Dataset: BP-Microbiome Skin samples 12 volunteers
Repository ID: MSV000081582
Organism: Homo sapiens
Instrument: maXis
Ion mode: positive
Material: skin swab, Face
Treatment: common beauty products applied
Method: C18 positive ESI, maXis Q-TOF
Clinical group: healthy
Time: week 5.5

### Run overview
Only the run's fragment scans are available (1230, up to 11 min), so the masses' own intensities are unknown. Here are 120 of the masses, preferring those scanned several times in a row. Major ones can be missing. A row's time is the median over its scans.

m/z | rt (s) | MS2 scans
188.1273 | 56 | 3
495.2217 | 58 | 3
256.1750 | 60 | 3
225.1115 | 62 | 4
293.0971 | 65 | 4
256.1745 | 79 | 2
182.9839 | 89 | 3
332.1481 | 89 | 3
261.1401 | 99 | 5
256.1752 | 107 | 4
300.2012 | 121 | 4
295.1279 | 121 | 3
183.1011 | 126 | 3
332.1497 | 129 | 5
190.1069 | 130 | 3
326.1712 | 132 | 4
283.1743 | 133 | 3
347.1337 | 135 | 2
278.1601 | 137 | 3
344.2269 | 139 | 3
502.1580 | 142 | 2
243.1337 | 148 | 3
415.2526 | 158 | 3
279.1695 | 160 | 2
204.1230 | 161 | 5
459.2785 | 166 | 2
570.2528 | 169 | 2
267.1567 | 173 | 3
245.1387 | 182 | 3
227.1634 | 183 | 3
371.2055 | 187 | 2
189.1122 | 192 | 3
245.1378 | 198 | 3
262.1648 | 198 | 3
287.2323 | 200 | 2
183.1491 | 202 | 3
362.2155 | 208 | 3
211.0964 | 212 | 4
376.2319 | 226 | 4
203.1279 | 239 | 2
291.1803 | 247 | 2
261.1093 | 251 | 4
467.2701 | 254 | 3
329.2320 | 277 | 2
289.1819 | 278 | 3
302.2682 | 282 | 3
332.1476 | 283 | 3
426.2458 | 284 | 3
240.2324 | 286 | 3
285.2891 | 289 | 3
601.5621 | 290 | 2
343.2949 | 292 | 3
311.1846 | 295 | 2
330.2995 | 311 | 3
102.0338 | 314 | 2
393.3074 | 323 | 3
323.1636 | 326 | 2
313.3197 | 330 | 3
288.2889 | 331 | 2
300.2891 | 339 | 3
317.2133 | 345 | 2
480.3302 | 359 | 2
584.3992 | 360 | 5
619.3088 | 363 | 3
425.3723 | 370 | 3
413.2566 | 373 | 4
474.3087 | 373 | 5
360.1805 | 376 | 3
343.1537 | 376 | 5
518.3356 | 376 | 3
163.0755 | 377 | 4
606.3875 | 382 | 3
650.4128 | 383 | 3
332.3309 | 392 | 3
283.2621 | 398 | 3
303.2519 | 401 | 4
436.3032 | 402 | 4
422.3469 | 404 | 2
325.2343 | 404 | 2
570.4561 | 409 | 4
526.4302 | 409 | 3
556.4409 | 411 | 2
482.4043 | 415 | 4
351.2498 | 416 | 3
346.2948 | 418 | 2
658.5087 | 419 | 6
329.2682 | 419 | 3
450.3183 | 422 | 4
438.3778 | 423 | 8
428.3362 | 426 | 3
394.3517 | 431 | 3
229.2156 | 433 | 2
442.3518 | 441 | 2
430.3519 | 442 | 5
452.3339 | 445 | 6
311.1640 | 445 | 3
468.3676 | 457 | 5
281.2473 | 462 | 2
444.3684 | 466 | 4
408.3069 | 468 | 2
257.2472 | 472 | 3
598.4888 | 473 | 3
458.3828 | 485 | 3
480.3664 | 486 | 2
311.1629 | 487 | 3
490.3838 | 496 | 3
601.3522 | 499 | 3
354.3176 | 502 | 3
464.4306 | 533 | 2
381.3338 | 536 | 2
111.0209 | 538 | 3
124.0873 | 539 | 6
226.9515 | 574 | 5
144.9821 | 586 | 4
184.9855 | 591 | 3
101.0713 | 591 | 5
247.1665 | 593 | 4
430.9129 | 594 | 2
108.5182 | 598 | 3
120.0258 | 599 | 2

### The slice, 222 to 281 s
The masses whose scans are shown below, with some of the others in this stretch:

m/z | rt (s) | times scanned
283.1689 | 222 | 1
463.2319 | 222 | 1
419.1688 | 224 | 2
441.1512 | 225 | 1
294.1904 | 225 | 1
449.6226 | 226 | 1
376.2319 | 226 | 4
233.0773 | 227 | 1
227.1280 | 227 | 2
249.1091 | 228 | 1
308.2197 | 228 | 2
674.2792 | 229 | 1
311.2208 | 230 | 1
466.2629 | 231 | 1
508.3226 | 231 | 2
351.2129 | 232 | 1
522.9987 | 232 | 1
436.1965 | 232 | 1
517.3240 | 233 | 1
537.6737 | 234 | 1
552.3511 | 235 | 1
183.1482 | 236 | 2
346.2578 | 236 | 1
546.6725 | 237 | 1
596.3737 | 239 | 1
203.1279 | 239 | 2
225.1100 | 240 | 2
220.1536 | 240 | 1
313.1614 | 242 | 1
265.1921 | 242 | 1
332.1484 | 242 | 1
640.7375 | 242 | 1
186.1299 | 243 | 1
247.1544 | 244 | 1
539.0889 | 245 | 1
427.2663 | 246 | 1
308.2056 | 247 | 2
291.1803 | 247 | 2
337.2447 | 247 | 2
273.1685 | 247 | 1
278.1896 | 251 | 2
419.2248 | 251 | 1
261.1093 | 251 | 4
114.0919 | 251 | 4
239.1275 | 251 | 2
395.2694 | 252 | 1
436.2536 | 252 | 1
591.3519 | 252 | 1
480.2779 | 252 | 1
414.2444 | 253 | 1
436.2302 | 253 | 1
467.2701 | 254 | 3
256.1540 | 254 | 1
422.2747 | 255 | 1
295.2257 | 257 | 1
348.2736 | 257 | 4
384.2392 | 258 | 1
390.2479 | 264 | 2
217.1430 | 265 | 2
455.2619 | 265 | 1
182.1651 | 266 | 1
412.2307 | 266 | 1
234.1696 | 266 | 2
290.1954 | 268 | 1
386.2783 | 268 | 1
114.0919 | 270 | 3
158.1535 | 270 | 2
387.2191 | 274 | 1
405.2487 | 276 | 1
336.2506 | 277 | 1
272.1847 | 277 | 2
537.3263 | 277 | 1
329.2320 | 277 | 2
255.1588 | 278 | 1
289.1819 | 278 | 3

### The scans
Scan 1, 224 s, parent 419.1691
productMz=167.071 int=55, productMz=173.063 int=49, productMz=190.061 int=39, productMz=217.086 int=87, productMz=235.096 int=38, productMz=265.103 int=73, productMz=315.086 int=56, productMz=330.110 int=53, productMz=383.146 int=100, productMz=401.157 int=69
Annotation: Tentatively syringaresinol, COc1cc(C2OCC3C(c4cc(OC)c(O)c(OC)c4)OCC23)cc(OC)c1O (C22H26O8, [M+H]+). Much of the strong signal is not assigned to this ion.

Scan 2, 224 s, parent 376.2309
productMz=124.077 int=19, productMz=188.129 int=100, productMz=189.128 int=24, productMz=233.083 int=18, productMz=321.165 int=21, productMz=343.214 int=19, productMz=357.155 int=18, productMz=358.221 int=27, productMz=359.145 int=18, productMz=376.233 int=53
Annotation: Neutral losses: H2O to 358.221.

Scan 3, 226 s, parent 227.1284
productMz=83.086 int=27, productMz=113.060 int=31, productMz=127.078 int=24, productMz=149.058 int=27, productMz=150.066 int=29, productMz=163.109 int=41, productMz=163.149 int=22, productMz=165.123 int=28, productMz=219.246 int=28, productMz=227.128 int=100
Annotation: Tentative composition C12H19O4+.

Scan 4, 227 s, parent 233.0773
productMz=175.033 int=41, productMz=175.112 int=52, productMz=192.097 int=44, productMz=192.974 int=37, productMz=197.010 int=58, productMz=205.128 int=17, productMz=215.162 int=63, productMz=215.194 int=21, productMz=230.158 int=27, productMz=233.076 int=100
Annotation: Tentative composition C11H14NaO4+. This scan alone may not settle the call. Much of the strong signal is not assigned to this ion.

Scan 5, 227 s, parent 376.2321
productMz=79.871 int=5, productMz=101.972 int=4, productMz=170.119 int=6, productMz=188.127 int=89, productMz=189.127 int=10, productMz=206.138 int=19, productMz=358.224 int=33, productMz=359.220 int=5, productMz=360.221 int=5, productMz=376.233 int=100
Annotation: Ranked ion formulas (unconfirmed): C18H34NO7+, score 0.90. Top candidate: [M+H]+ of C18H33NO7. Under C18H34NO7+: fragments: 358.224 C18H32NO6+, 206.138 C9H20NO4+, 189.127 C13H17O+, 188.127 C9H18NO3+, 170.119 C9H16NO2+.

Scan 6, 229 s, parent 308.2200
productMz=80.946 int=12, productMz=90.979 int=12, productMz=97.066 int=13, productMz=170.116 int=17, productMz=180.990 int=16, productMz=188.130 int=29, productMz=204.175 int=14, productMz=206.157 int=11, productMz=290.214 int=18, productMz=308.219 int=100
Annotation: The ion is C18H30NO3+. This scan alone may not settle the call.

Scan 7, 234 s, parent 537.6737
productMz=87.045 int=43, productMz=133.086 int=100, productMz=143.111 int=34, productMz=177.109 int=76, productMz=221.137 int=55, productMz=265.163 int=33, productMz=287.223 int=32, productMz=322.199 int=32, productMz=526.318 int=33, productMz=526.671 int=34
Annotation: By mass alone: 87.045 C4H7O2+.

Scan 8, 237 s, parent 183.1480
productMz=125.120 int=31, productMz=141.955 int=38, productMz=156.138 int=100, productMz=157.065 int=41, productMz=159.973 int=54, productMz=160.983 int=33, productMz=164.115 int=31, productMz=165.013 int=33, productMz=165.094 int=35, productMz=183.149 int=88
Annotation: The ion is C10H19N2O+. This scan alone may not settle the call.

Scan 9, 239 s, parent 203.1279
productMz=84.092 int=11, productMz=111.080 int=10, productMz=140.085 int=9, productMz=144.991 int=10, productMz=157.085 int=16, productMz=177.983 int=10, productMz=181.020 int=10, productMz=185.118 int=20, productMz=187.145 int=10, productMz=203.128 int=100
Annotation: Tentative composition C10H19O4+.

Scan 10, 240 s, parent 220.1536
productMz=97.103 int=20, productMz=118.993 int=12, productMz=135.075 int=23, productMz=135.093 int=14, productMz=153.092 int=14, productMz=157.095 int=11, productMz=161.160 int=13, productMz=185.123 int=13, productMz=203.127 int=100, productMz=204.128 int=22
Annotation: Tentative composition C10H22NO4+.
Annotated peaks: m/z 203.127 C10H19O4+ loss of NH3; m/z 153.092 C9H13O2+

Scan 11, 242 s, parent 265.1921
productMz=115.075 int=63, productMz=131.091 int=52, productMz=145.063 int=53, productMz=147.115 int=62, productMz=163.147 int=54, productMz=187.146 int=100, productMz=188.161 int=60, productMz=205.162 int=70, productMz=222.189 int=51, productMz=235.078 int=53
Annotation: The ion is C15H25N2O2+. This scan alone may not settle the call. Much of the strong signal is not assigned to this ion.

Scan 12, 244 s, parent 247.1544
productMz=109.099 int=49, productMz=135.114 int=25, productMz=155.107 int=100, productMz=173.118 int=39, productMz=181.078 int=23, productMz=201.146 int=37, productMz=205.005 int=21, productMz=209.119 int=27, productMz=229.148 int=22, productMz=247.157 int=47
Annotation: Likely formula C12H22O5 ([M+H]+, ion C12H23O5+).

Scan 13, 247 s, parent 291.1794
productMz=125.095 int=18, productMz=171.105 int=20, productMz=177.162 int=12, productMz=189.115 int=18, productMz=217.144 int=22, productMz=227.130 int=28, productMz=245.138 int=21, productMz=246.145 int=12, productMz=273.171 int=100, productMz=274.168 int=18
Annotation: Likely formula C14H26O6 ([M+H]+, ion C14H27O6+). This scan alone may not settle the call.
Chance of each structure for C14H26O6 [M+H]+: 9-O-(2,3-dihydroxypropyl) 1-O-ethyl nonanedioate, CCOC(=O)CCCCCCCC(=O)OCC(O)CO (in silico) 0.11; none of these 0.89
Annotated peaks: m/z 273.171 C14H25O5+ loss of H2O; m/z 245.138 C12H21O5+ loss of C2H6O; m/z 227.130 C12H19O4+; m/z 217.144 C11H21O4+ loss of C3H6O2; m/z 177.162 C13H21+; m/z 125.095 C8H13O+

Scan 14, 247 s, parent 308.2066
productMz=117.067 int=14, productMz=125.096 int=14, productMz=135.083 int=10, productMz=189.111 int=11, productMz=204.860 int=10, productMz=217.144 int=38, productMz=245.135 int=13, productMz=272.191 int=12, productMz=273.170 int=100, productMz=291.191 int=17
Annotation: Tentative composition C14H30NO6+. This scan alone may not settle the call.
Annotated peaks: m/z 273.170 C14H25O5+ loss of H2O + NH3; m/z 217.144 C11H21O4+ loss of C3H9NO2; m/z 189.111 C9H17O4+; m/z 125.096 C8H13O+

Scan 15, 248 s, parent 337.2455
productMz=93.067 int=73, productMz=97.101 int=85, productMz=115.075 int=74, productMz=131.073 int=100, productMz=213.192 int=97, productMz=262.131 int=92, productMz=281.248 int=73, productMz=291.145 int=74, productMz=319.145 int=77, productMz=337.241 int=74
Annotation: Tentative composition C17H34N2NaO3+. This scan alone may not settle the call.

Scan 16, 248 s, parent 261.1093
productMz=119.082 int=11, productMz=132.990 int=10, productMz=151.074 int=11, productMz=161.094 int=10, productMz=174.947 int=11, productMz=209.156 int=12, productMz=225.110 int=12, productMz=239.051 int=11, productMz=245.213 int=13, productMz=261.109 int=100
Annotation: Tentative composition C13H18NaO4+. This scan alone may not settle the call.

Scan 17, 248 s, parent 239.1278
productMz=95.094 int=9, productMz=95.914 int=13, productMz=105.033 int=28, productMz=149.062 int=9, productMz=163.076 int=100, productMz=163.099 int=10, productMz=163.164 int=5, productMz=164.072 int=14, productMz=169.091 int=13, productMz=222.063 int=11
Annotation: Tentative composition C13H19O4+.
Annotated peaks: m/z 163.076 C10H11O2+ loss of C3H8O2; m/z 105.033 C7H5O+

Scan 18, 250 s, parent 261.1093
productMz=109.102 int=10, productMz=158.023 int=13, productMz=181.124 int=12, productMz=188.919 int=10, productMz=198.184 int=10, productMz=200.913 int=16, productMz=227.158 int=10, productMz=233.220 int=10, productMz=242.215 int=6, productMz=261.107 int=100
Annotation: Tentative composition C13H18NaO4+. This scan alone may not settle the call.

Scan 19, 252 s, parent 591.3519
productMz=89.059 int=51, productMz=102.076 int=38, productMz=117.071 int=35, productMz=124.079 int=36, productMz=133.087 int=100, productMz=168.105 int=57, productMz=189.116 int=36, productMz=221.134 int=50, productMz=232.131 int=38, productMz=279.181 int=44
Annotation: By mass alone: 117.071 C9H9+, 89.059 C4H9O2+.

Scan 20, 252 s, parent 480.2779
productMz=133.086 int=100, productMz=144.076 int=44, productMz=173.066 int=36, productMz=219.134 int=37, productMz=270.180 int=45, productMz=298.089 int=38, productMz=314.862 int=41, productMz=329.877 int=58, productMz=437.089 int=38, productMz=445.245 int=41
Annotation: By mass alone: 144.076 C5H10N3O2+.

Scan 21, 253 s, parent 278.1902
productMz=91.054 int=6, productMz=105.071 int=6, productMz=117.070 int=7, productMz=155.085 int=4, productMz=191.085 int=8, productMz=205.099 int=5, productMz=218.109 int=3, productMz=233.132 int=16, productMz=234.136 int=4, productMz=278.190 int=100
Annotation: The ion is C20H24N+. Likely class: Dibenzocycloheptenes.
Annotated peaks: m/z 278.190 C20H24N+ precursor; m/z 233.132 C18H17+ loss of C2H7N; m/z 205.099 C16H13+ loss of C4H11N; m/z 191.085 C15H11+ loss of C5H13N; m/z 155.085 C12H11+; m/z 117.070 C9H9+; m/z 105.071 C8H9+; m/z 91.054 C7H7+

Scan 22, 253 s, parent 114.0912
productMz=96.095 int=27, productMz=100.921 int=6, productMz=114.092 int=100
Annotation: Tentative composition C6H12NO+. This scan alone may not settle the call.

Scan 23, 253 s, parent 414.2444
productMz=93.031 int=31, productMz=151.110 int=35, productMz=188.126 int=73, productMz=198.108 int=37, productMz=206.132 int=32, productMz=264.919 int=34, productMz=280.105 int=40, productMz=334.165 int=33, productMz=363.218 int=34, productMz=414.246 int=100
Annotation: No annotation.

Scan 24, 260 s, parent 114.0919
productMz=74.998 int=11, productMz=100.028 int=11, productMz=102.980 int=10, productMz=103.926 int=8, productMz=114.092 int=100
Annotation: Tentative composition C6H12NO+.

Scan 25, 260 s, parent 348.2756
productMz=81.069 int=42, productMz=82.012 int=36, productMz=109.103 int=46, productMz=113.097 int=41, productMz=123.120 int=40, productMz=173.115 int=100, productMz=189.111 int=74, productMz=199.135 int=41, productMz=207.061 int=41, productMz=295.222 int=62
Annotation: Tentative composition C18H38NO5+. This scan alone may not settle the call. Much of the strong signal is not assigned to this ion.

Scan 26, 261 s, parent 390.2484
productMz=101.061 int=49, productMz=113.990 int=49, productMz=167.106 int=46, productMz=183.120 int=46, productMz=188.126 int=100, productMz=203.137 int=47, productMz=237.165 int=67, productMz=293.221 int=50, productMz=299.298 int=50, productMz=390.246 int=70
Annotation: By mass alone: 101.061 C5H9O2+.

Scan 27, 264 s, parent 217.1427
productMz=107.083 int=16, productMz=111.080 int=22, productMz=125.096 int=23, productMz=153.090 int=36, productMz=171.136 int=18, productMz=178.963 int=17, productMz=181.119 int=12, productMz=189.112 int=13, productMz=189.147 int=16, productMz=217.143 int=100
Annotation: Likely formula C11H20O4 ([M+H]+, ion C11H21O4+).
Chance of each structure for C11H20O4 [M+H]+: azelaic acid monoethyl ester, CCOC(=O)CCCCCCCC(=O)O 0.38; CCOC(=O)CCC1CC(C)C(CO)O1 0.04; none of these 0.58
Annotated peaks: m/z 217.143 C11H21O4+ precursor; m/z 189.147 C10H21O3+ loss of CO; m/z 189.112 C9H17O4+ loss of C2H4; m/z 171.136 C10H19O2+ loss of CH2O2; m/z 153.090 C9H13O2+; m/z 125.096 C8H13O+ loss of C3H8O3; m/z 111.080 C7H11O+

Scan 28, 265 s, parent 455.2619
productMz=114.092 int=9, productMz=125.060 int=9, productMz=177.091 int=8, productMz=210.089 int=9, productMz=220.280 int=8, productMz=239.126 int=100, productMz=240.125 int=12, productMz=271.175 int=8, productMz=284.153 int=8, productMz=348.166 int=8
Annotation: Elutes with scan 27, and the two masses fit one molecule, C11H20O4, as [M+H]+ there and [2M+Na]+ here. Tentatively azelaic acid monoethyl ester, CCOC(=O)CCCCCCCC(=O)O (C11H20O4, [2M+Na]+). Another ion of the same compound would help confirm this.
Annotated peaks: m/z 177.091 C11H13O2+; m/z 125.060 C7H9O2+

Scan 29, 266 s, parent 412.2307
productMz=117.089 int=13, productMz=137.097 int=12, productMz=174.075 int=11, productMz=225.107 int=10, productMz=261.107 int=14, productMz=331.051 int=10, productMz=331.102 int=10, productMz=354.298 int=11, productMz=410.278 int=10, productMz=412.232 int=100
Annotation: By mass alone: 137.097 C9H13O+.

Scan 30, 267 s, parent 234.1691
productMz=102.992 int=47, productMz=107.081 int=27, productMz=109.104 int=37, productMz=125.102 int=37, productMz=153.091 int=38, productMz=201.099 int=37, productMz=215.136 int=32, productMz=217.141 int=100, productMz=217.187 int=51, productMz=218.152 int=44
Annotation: Comes out with scan 28, and the two masses fit one molecule, C11H20O4, as [2M+Na]+ there and [M+NH4]+ here. That would make the ion C11H24NO4+.

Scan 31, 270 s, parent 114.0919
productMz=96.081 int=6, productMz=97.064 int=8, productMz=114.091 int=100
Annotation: Likely formula C6H11NO ([M+H]+, ion C6H12NO+). This scan alone may not settle the call.
Annotated peaks: m/z 114.091 C6H12NO+ precursor; m/z 97.064 C6H9O+ loss of NH3; m/z 96.081 C6H10N+ loss of H2O

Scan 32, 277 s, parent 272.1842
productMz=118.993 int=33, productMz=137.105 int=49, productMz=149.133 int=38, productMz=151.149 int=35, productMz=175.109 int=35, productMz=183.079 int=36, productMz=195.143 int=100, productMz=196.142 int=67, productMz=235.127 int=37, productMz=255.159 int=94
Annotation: Tentative composition C14H26NO4+. This scan alone may not settle the call. Much of the strong signal is not assigned to this ion.

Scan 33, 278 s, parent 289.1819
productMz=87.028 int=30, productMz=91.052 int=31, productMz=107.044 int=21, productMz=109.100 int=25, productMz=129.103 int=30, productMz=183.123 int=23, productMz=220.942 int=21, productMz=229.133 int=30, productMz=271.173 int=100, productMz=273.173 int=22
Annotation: No annotation.

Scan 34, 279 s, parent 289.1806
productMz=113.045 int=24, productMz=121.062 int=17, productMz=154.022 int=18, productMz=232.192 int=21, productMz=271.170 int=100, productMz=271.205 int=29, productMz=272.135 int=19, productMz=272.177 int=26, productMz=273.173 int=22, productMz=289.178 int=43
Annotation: Tentative composition C18H25O3+. Much of the strong signal is not assigned to this ion.

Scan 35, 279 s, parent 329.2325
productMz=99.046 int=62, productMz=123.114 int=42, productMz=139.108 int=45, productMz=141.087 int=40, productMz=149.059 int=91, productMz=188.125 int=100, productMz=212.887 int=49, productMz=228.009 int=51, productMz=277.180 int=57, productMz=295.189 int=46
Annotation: Tentative composition C18H33O5+. This scan alone may not settle the call. Much of the strong signal is not assigned to this ion.

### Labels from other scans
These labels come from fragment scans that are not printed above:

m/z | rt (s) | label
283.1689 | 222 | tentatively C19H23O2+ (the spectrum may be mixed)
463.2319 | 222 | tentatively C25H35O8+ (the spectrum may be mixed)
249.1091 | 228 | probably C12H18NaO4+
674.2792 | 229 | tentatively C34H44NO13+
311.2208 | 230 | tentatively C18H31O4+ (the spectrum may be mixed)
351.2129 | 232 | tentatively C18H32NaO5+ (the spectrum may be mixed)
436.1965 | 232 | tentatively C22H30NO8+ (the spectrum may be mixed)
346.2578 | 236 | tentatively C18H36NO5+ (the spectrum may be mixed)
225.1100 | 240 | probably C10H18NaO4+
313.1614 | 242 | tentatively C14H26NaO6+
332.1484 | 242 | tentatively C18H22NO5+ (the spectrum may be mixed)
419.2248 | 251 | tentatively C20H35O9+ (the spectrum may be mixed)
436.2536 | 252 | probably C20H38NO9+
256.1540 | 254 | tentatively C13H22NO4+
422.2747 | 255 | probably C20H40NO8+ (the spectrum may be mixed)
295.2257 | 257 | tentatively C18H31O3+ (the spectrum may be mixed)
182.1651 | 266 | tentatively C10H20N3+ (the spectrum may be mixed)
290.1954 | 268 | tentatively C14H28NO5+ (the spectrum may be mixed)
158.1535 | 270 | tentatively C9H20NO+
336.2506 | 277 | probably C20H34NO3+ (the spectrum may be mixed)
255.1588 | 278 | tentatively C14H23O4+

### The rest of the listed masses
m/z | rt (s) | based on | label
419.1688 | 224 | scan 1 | tentatively syringaresinol, C22H26O8 [M+H]+ (the spectrum may be mixed)
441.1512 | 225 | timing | probably [M+Na]+ of the molecule that gives 419.1688 (tentatively syringaresinol)
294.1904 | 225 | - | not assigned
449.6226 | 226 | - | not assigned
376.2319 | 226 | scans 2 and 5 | not assigned
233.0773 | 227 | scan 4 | tentatively C11H14NaO4+ (the spectrum may be mixed)
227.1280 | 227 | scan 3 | tentatively C12H19O4+
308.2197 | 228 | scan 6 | probably C18H30NO3+
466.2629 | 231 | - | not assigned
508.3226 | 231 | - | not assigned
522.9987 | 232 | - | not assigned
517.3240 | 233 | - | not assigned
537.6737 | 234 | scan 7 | not assigned
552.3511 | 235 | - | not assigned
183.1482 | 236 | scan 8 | probably C10H19N2O+
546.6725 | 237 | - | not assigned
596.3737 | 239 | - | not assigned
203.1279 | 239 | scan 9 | tentatively C10H19O4+
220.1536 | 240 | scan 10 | tentatively C10H22NO4+
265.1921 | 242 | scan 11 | probably C15H25N2O2+ (the spectrum may be mixed)
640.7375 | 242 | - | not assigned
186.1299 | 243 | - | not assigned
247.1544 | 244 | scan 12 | probably C12H22O5 [M+H]+
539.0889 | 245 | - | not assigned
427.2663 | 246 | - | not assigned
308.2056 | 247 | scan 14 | tentatively C14H30NO6+
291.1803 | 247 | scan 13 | probably C14H26O6 [M+H]+
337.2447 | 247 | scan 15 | tentatively C17H34N2NaO3+
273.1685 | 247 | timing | probably [M+H-H2O]+ of the molecule that gives 291.1803 (C14H26O6)
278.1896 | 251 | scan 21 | C20H24N+
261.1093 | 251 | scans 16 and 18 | tentatively C13H18NaO4+
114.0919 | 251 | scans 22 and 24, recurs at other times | tentatively C6H12NO+ (perhaps background, or a peak's tail)
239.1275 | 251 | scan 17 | tentatively C13H19O4+
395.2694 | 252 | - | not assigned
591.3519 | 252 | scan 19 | not assigned
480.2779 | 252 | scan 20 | not assigned
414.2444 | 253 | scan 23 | not assigned
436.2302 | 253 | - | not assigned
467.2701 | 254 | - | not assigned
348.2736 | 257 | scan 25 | tentatively C18H38NO5+ (the spectrum may be mixed)
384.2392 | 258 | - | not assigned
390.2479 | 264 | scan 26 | not assigned
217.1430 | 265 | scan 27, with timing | probably [M+H]+ of the molecule that gives 455.2619 (tentatively azelaic acid monoethyl ester)
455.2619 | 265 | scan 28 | tentatively azelaic acid monoethyl ester, C11H20O4 [2M+Na]+
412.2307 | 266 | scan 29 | not assigned
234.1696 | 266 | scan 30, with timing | probably [M+NH4]+ of the molecule that gives 455.2619 (tentatively azelaic acid monoethyl ester)
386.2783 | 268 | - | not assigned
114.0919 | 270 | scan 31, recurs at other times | probably C6H11NO [M+H]+ (perhaps background, or a peak's tail)
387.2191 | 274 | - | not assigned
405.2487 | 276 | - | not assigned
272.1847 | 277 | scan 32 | tentatively C14H26NO4+ (the spectrum may be mixed)
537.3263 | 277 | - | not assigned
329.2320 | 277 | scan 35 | tentatively C18H33O5+ (the spectrum may be mixed)
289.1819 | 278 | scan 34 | tentatively C18H25O3+ (the spectrum may be mixed)

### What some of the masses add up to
- At 224 s, 2 masses probably come from one molecule, tentatively syringaresinol (C22H26O8): 419.1688 [M+H]+ and 441.1512 [M+Na]+.
- At 247 s, 2 masses probably come from one molecule, C14H26O6: 291.1803 [M+H]+ and 273.1685 [M+H-H2O]+.
- At 265 s, 3 masses probably come from one molecule, tentatively azelaic acid monoethyl ester (C11H20O4): 455.2619 [2M+Na]+, 217.1430 [M+H]+ and 234.1696 [M+NH4]+.